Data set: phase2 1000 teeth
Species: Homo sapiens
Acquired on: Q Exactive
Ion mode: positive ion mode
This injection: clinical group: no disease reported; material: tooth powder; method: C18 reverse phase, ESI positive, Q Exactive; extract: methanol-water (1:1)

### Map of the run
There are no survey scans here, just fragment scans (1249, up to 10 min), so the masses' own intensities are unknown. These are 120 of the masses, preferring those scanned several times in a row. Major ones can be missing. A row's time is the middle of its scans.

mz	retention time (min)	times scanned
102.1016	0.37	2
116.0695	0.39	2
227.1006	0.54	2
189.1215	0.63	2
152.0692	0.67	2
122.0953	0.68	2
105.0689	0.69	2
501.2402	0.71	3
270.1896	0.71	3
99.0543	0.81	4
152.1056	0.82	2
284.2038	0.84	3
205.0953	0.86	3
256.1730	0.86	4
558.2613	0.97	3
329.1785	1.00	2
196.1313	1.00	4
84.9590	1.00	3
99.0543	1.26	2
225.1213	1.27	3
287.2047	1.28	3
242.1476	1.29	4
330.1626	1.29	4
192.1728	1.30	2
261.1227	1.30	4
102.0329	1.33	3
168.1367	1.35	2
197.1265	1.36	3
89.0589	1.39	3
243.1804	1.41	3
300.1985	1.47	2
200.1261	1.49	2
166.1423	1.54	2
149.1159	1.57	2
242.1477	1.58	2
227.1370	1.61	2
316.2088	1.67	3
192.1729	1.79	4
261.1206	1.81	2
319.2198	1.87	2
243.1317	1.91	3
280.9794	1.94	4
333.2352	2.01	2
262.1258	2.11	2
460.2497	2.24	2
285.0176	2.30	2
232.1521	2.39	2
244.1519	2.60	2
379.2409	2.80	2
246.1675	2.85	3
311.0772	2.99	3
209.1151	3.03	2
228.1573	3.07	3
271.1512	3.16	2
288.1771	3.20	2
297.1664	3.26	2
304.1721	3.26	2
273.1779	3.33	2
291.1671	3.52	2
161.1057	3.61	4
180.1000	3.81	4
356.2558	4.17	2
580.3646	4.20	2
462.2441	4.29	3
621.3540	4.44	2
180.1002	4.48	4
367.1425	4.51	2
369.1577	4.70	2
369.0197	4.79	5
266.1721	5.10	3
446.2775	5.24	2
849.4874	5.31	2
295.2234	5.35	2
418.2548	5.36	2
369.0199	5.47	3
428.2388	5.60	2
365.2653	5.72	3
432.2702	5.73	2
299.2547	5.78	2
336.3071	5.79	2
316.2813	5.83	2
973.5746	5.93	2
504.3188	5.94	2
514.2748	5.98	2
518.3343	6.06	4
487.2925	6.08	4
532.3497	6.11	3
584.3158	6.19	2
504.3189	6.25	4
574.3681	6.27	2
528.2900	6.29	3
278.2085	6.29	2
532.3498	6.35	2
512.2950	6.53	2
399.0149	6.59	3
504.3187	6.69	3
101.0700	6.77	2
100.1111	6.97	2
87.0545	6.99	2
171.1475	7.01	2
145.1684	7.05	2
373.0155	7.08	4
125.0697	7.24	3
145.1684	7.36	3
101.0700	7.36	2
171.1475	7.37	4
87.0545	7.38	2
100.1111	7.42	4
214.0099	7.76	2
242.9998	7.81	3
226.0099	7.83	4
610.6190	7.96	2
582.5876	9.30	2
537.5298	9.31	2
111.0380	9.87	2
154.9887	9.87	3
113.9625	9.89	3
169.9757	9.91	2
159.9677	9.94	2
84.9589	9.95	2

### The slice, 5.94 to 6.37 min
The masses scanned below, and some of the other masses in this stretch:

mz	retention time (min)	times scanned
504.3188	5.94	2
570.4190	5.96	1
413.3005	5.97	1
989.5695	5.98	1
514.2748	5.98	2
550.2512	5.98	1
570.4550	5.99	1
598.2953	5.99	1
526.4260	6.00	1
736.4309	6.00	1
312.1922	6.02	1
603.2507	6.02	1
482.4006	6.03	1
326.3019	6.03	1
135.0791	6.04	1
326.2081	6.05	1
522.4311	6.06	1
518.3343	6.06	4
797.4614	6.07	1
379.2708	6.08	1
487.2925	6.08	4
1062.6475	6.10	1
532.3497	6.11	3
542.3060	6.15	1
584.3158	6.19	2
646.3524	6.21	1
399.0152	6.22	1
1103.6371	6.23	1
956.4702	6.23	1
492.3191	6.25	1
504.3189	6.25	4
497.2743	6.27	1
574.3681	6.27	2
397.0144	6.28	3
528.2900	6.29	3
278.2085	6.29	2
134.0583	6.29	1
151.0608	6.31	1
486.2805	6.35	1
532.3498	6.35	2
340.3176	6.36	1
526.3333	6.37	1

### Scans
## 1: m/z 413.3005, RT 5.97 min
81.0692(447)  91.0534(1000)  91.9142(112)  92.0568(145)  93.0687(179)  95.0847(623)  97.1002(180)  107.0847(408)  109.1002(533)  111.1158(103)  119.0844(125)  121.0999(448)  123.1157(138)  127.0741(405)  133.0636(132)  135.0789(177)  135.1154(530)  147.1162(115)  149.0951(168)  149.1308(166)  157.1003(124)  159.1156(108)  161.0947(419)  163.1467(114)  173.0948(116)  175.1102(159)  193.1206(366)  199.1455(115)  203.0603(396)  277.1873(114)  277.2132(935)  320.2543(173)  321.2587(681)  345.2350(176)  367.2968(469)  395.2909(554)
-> Composition C27H41O3+; not identified further. Confidence 0.98.
Peaks: 395.2909 C27H39O2+ (H2O lost); 367.2968 C26H39O+ (CH2O2 lost); 277.2132 C18H29O2+ (C9H12O lost); 199.1455 C15H19+; 193.1206 C12H17O2+; 175.1102 C12H15O+; 173.0948 C12H13O+; 163.1467 C12H19+; 161.0947 C11H13O+; 159.1156 C12H15+; 157.1003 C12H13+; 149.1308 C11H17+; 149.0951 C10H13O+; 147.1162 C11H15+; 135.1154 C10H15+; 135.0789 C9H11O+; 133.0636 C9H9O+; 127.0741 C7H11O2+; 123.1157 C9H15+; 121.0999 C9H13+; 119.0844 C9H11+; 111.1158 C8H15+; 109.1002 C8H13+; 107.0847 C8H11+; 97.1002 C7H13+; 95.0847 C7H11+; 93.0687 C7H9+; 91.0534 C7H7+; 81.0692 C6H9+

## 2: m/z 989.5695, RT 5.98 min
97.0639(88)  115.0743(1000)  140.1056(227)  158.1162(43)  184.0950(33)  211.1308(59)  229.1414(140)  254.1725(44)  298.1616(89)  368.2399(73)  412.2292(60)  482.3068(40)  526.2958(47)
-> Low-mass fragments fit 140.1056 C8H14NO+, 115.0743 C6H11O2+, 97.0639 C6H9O+.

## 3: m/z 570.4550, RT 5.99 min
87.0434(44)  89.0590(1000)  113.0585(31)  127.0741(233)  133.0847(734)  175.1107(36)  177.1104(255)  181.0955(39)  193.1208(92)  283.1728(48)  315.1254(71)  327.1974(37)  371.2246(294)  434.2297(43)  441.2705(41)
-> Likely formula C29H60O9 ([M+NH4]+, ion C29H64NO9+). Confidence 0.93. Likely class: Organooxygen compounds.
Ranked candidates for C29H60O9 [M+NH4]+: CCCCCCCCCCCC(C)OCCOCCOCCOCCOCCOCCOCCOCCO 0.26; CCCCCCCCCCCCCOCCOCCOCCOCCOCCOCCOCCOCCO 0.14; CCCCCCCCCCC(CC)OCCOCCOCCOCCOCCOCCOCCOCCO (in silico) 0.04; CCCCCCC(CCCCCC)OCCOCCOCCOCCOCCOCCOCCOCCO (in silico) 0.03; something else 0.53
Peaks: 371.2246 C16H35O9+ (C13H29N lost); 283.1728 C12H27O7+; 193.1208 C12H17O2+; 177.1104 C8H17O4+; 133.0847 C6H13O3+; 127.0741 C7H11O2+; 89.0590 C4H9O2+; 87.0434 C4H7O2+

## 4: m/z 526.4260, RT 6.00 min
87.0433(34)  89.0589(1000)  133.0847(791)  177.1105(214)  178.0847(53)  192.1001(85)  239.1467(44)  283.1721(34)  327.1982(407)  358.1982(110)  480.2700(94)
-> Likely formula C27H56O8 ([M+NH4]+, ion C27H60NO8+). Confidence 0.98.
Ranked candidates for C27H56O8 [M+NH4]+: CCCCCCCCCCCCCOCCOCCOCCOCCOCCOCCOCCO 0.19; CCCCCCCCCCCC(C)OCCOCCOCCOCCOCCOCCOCCO (in silico) 0.10; something else 0.71
Peaks: 327.1982 C14H31O8+ (C13H29N lost); 239.1467 C10H23O6+; 192.1001 C11H14NO2+; 178.0847 C10H12NO2+

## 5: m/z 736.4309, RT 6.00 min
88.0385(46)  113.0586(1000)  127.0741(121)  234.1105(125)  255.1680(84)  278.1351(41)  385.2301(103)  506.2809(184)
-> Low-mass fragments fit 127.0741 C7H11O2+, 113.0586 C6H9O2+.

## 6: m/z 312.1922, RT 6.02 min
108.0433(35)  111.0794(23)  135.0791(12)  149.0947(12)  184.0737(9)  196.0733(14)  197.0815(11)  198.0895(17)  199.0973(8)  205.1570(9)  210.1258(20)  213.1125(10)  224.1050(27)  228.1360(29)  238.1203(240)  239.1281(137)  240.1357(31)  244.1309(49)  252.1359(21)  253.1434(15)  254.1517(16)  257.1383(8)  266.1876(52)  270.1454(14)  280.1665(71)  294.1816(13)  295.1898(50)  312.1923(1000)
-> Likely formula C20H25NO2 ([M+H]+, ion C20H26NO2+). Confidence 0.72.
Peaks: 312.1923 C20H26NO2+ (precursor); 295.1898 C20H25NO+•; 294.1816 C20H24NO+ (H2O lost); 280.1665 C19H22NO+ (CH4O lost); 270.1454 C17H20NO2+ (C3H6 lost); 266.1876 C19H24N+ (CH2O2 lost); 254.1517 C17H20NO+ (C3H6O lost); 252.1359 C17H18NO+ (C3H8O lost); 244.1309 C15H18NO2+ (C5H8 lost); 240.1357 C16H18NO+ (C4H8O lost); 239.1281 C16H17NO+•; 238.1203 C16H16NO+ (C4H10O lost); 228.1360 C15H18NO+ (C5H8O lost); 224.1050 C15H14NO+ (C5H12O lost); 210.1258 C15H16N+ (C5H10O2 lost); 198.0895 C13H12NO+ (C7H14O lost); 196.0733 C13H10NO+ (C7H16O lost); 149.0947 C10H13O+ (C10H13NO lost); 135.0791 C9H11O+ (C11H15NO lost); 111.0794 C7H11O+; 108.0433 C6H6NO+

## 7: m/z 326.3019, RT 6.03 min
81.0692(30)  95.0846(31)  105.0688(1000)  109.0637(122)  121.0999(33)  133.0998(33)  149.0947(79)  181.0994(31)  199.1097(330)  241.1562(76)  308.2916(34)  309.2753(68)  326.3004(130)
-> Composition C20H40NO2+; not identified further. Confidence 1.00.
Peaks: 326.3004 C20H40NO2+ (precursor); 309.2753 C20H37O2+ (NH3 lost); 149.0947 C10H13O+; 109.0637 C7H9O+; 105.0688 C8H9+

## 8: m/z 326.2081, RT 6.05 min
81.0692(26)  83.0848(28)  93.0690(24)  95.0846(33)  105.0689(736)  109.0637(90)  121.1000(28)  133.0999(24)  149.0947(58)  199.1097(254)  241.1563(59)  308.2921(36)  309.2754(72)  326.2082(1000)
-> Composition C21H28NO2+; not identified further. Confidence 1.00.
Peaks: 326.2082 C21H28NO2+ (precursor); 241.1563 C17H21O+ (C4H7NO lost); 199.1097 C14H15O+ (C7H13NO lost); 149.0947 C10H13O+ (C11H15NO lost); 109.0637 C7H9O+; 105.0689 C8H9+; 95.0846 C7H11+

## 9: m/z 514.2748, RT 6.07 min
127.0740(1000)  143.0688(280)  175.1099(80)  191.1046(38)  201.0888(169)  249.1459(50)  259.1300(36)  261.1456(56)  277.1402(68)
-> Likely formula C29H36O7 ([M+NH4]+, ion C29H40NO7+). Confidence 0.99. Likely class: Benzene and substituted derivatives.
Peaks: 277.1402 C16H21O4+; 261.1456 C16H21O3+; 249.1459 C15H21O3+; 201.0888 C13H13O2+; 175.1099 C12H15O+; 143.0688 C7H11O3+; 127.0740 C7H11O2+

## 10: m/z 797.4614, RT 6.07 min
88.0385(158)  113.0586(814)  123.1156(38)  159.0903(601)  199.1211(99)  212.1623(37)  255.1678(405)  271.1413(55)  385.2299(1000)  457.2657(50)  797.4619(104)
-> Low-mass fragments fit 159.0903 C10H11N2+, 113.0586 C6H9O2+, 88.0385 C3H6NO2+.

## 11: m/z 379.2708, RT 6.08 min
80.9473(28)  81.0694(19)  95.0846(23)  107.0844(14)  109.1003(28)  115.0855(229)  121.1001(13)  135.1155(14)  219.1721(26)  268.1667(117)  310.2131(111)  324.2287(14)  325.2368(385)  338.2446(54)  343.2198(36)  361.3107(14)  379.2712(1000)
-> Likely formula C25H34N2O ([M+H]+, ion C25H35N2O+). Confidence 0.90.
Ranked candidates for C25H34N2O [M+H]+: CN(CCC#N)c1ccc(Cc2cc(C(C)(C)C)c(O)c(C(C)(C)C)c2)cc1 (in silico) 0.19; something else 0.81
Peaks: 379.2712 C25H35N2O+ (precursor); 338.2446 C23H32NO+ (C2H3N lost); 325.2368 C22H31NO+•; 310.2131 C21H28NO+ (C4H7N lost); 268.1667 C18H22NO+ (C7H13N lost); 219.1721 C15H23O+ (C10H12N2 lost); 115.0855 C5H11N2O+; 109.1003 C8H13+; 95.0846 C7H11+; 81.0694 C6H9+

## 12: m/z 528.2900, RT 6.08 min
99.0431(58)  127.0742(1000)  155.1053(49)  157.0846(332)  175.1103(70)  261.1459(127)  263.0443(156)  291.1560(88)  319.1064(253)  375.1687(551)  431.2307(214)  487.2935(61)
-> Likely formula C30H38O7 ([M+NH4]+, ion C30H42NO7+). Confidence 0.98.
Peaks: 291.1560 C17H23O4+; 261.1459 C16H21O3+; 175.1103 C12H15O+; 157.0846 C8H13O3+; 155.1053 C9H15O2+; 127.0742 C7H11O2+; 99.0431 C5H7O2+

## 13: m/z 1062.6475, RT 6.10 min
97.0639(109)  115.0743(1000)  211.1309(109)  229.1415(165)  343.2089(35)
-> Low-mass fragments fit 115.0743 C6H11O2+, 97.0639 C6H9O+.

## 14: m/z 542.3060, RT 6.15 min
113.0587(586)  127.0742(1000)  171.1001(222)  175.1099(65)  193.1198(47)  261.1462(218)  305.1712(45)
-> Likely formula C31H40O7 ([M+NH4]+, ion C31H44NO7+). Confidence 0.98.
Peaks: 305.1712 C18H25O4+; 261.1462 C16H21O3+; 193.1198 C12H17O2+; 175.1099 C12H15O+; 171.1001 C9H15O3+; 127.0742 C7H11O2+; 113.0587 C6H9O2+

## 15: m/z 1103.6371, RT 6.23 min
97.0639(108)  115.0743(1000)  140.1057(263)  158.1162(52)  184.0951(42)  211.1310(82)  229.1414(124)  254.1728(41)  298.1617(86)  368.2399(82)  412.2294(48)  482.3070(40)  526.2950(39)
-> Low-mass fragments fit 158.1162 C8H16NO2+, 140.1057 C8H14NO+, 115.0743 C6H11O2+, 97.0639 C6H9O+.

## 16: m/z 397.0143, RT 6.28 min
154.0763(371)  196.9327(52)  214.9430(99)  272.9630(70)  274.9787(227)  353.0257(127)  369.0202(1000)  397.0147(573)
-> Neutral losses: CO to 369.0202, CO2 to 353.0257. Formula candidates: C19H14BrN2O3+ 0.35.

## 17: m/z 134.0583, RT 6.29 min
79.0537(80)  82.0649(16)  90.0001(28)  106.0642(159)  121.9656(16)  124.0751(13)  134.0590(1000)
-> Composition C8H8NO+; not identified further. Confidence 0.99.
Peaks: 134.0590 C8H8NO+ (precursor); 106.0642 C7H8N+ (CO lost); 79.0537 C6H7+ (C2HNO lost)

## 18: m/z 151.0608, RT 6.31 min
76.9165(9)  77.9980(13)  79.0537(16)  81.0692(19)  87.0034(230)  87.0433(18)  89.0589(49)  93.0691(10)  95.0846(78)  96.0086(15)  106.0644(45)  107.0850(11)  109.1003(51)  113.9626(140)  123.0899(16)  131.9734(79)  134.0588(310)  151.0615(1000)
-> Low-mass fragments fit 106.0644 C7H8N+, 89.0589 C4H9O2+, 87.0433 C4H7O2+, 81.0692 C6H9+, 79.0537 C6H7+.

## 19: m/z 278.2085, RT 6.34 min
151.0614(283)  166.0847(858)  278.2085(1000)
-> Best structure, with high confidence: 2-Ethylhexyl 4-(dimethylamino)benzoate, CCCCC(CC)COC(=O)c1ccc(N(C)C)cc1 (C17H27NO2, [M+H]+). Confidence 0.93.
Ranked candidates for C17H27NO2 [M+H]+: 2-Ethylhexyl 4-(dimethylamino)benzoate, CCCCC(CC)COC(=O)c1ccc(N(C)C)cc1 0.93; something else 0.07
Peaks: 278.2085 C17H28NO2+ (precursor); 166.0847 C9H12NO2+ (*OC(=O)c1ccc(N(C)C)cc1); 151.0614 C8H9NO2+•

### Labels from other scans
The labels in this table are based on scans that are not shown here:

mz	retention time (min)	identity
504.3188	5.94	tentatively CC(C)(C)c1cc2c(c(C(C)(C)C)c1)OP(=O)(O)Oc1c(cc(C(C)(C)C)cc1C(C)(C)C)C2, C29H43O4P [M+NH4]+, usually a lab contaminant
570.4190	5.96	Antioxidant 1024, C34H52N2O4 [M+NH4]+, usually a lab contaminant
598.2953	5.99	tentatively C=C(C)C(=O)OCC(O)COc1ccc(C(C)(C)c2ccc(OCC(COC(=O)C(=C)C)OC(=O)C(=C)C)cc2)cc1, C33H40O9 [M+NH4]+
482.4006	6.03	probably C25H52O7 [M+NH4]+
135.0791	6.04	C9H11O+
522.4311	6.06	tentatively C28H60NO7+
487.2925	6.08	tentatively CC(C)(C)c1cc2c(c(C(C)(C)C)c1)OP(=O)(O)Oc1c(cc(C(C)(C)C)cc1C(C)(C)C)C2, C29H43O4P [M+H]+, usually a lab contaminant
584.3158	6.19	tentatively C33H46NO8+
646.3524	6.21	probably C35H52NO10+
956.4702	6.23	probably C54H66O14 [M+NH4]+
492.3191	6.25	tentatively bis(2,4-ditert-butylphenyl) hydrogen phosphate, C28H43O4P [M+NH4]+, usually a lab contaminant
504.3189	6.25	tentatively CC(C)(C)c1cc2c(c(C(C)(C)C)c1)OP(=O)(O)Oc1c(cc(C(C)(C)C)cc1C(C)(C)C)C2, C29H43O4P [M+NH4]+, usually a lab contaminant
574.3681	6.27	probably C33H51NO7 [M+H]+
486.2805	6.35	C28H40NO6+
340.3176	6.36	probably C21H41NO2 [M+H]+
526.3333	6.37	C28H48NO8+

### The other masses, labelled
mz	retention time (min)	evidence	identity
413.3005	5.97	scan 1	C27H41O3+
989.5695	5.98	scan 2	unknown
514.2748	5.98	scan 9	probably C29H36O7 [M+NH4]+
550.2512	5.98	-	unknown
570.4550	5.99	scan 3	probably C29H60O9 [M+NH4]+
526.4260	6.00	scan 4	probably C27H56O8 [M+NH4]+
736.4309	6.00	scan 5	unknown
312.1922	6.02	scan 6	probably C20H25NO2 [M+H]+
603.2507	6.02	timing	probably [M+Na]+ of the molecule that gives 598.2953 (C33H40O9)
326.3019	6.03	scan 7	C20H40NO2+
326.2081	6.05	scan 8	C21H28NO2+
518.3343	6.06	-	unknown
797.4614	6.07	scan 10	unknown
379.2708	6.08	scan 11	probably C25H34N2O [M+H]+
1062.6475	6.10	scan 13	unknown
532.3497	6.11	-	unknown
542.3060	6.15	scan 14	probably C31H40O7 [M+NH4]+
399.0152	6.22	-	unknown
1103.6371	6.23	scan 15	unknown
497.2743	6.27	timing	probably [M+Na]+ of the molecule that gives 492.3191 (C28H43O4P), usually a lab contaminant
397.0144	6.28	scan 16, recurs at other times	unknown (perhaps background, or a peak's tail)
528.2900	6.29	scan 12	probably C30H38O7 [M+NH4]+
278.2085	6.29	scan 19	2-Ethylhexyl 4-(dimethylamino)benzoate, C17H27NO2 [M+H]+
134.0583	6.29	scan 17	C8H8NO+
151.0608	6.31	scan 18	unknown
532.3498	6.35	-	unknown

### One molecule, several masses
- At 5.99 min, 2 masses probably come from one molecule, tentatively C=C(C)C(=O)OCC(O)COc1ccc(C(C)(C)c2ccc(OCC(COC(=O)C(=C)C)OC(=O)C(=C)C)cc2)cc1 (C33H40O9): 598.2953 [M+NH4]+ and 603.2507 [M+Na]+.
- At 6.25 min, 2 masses probably come from one molecule, tentatively bis(2,4-ditert-butylphenyl) hydrogen phosphate (C28H43O4P), usually a lab contaminant: 492.3191 [M+NH4]+ and 497.2743 [M+Na]+.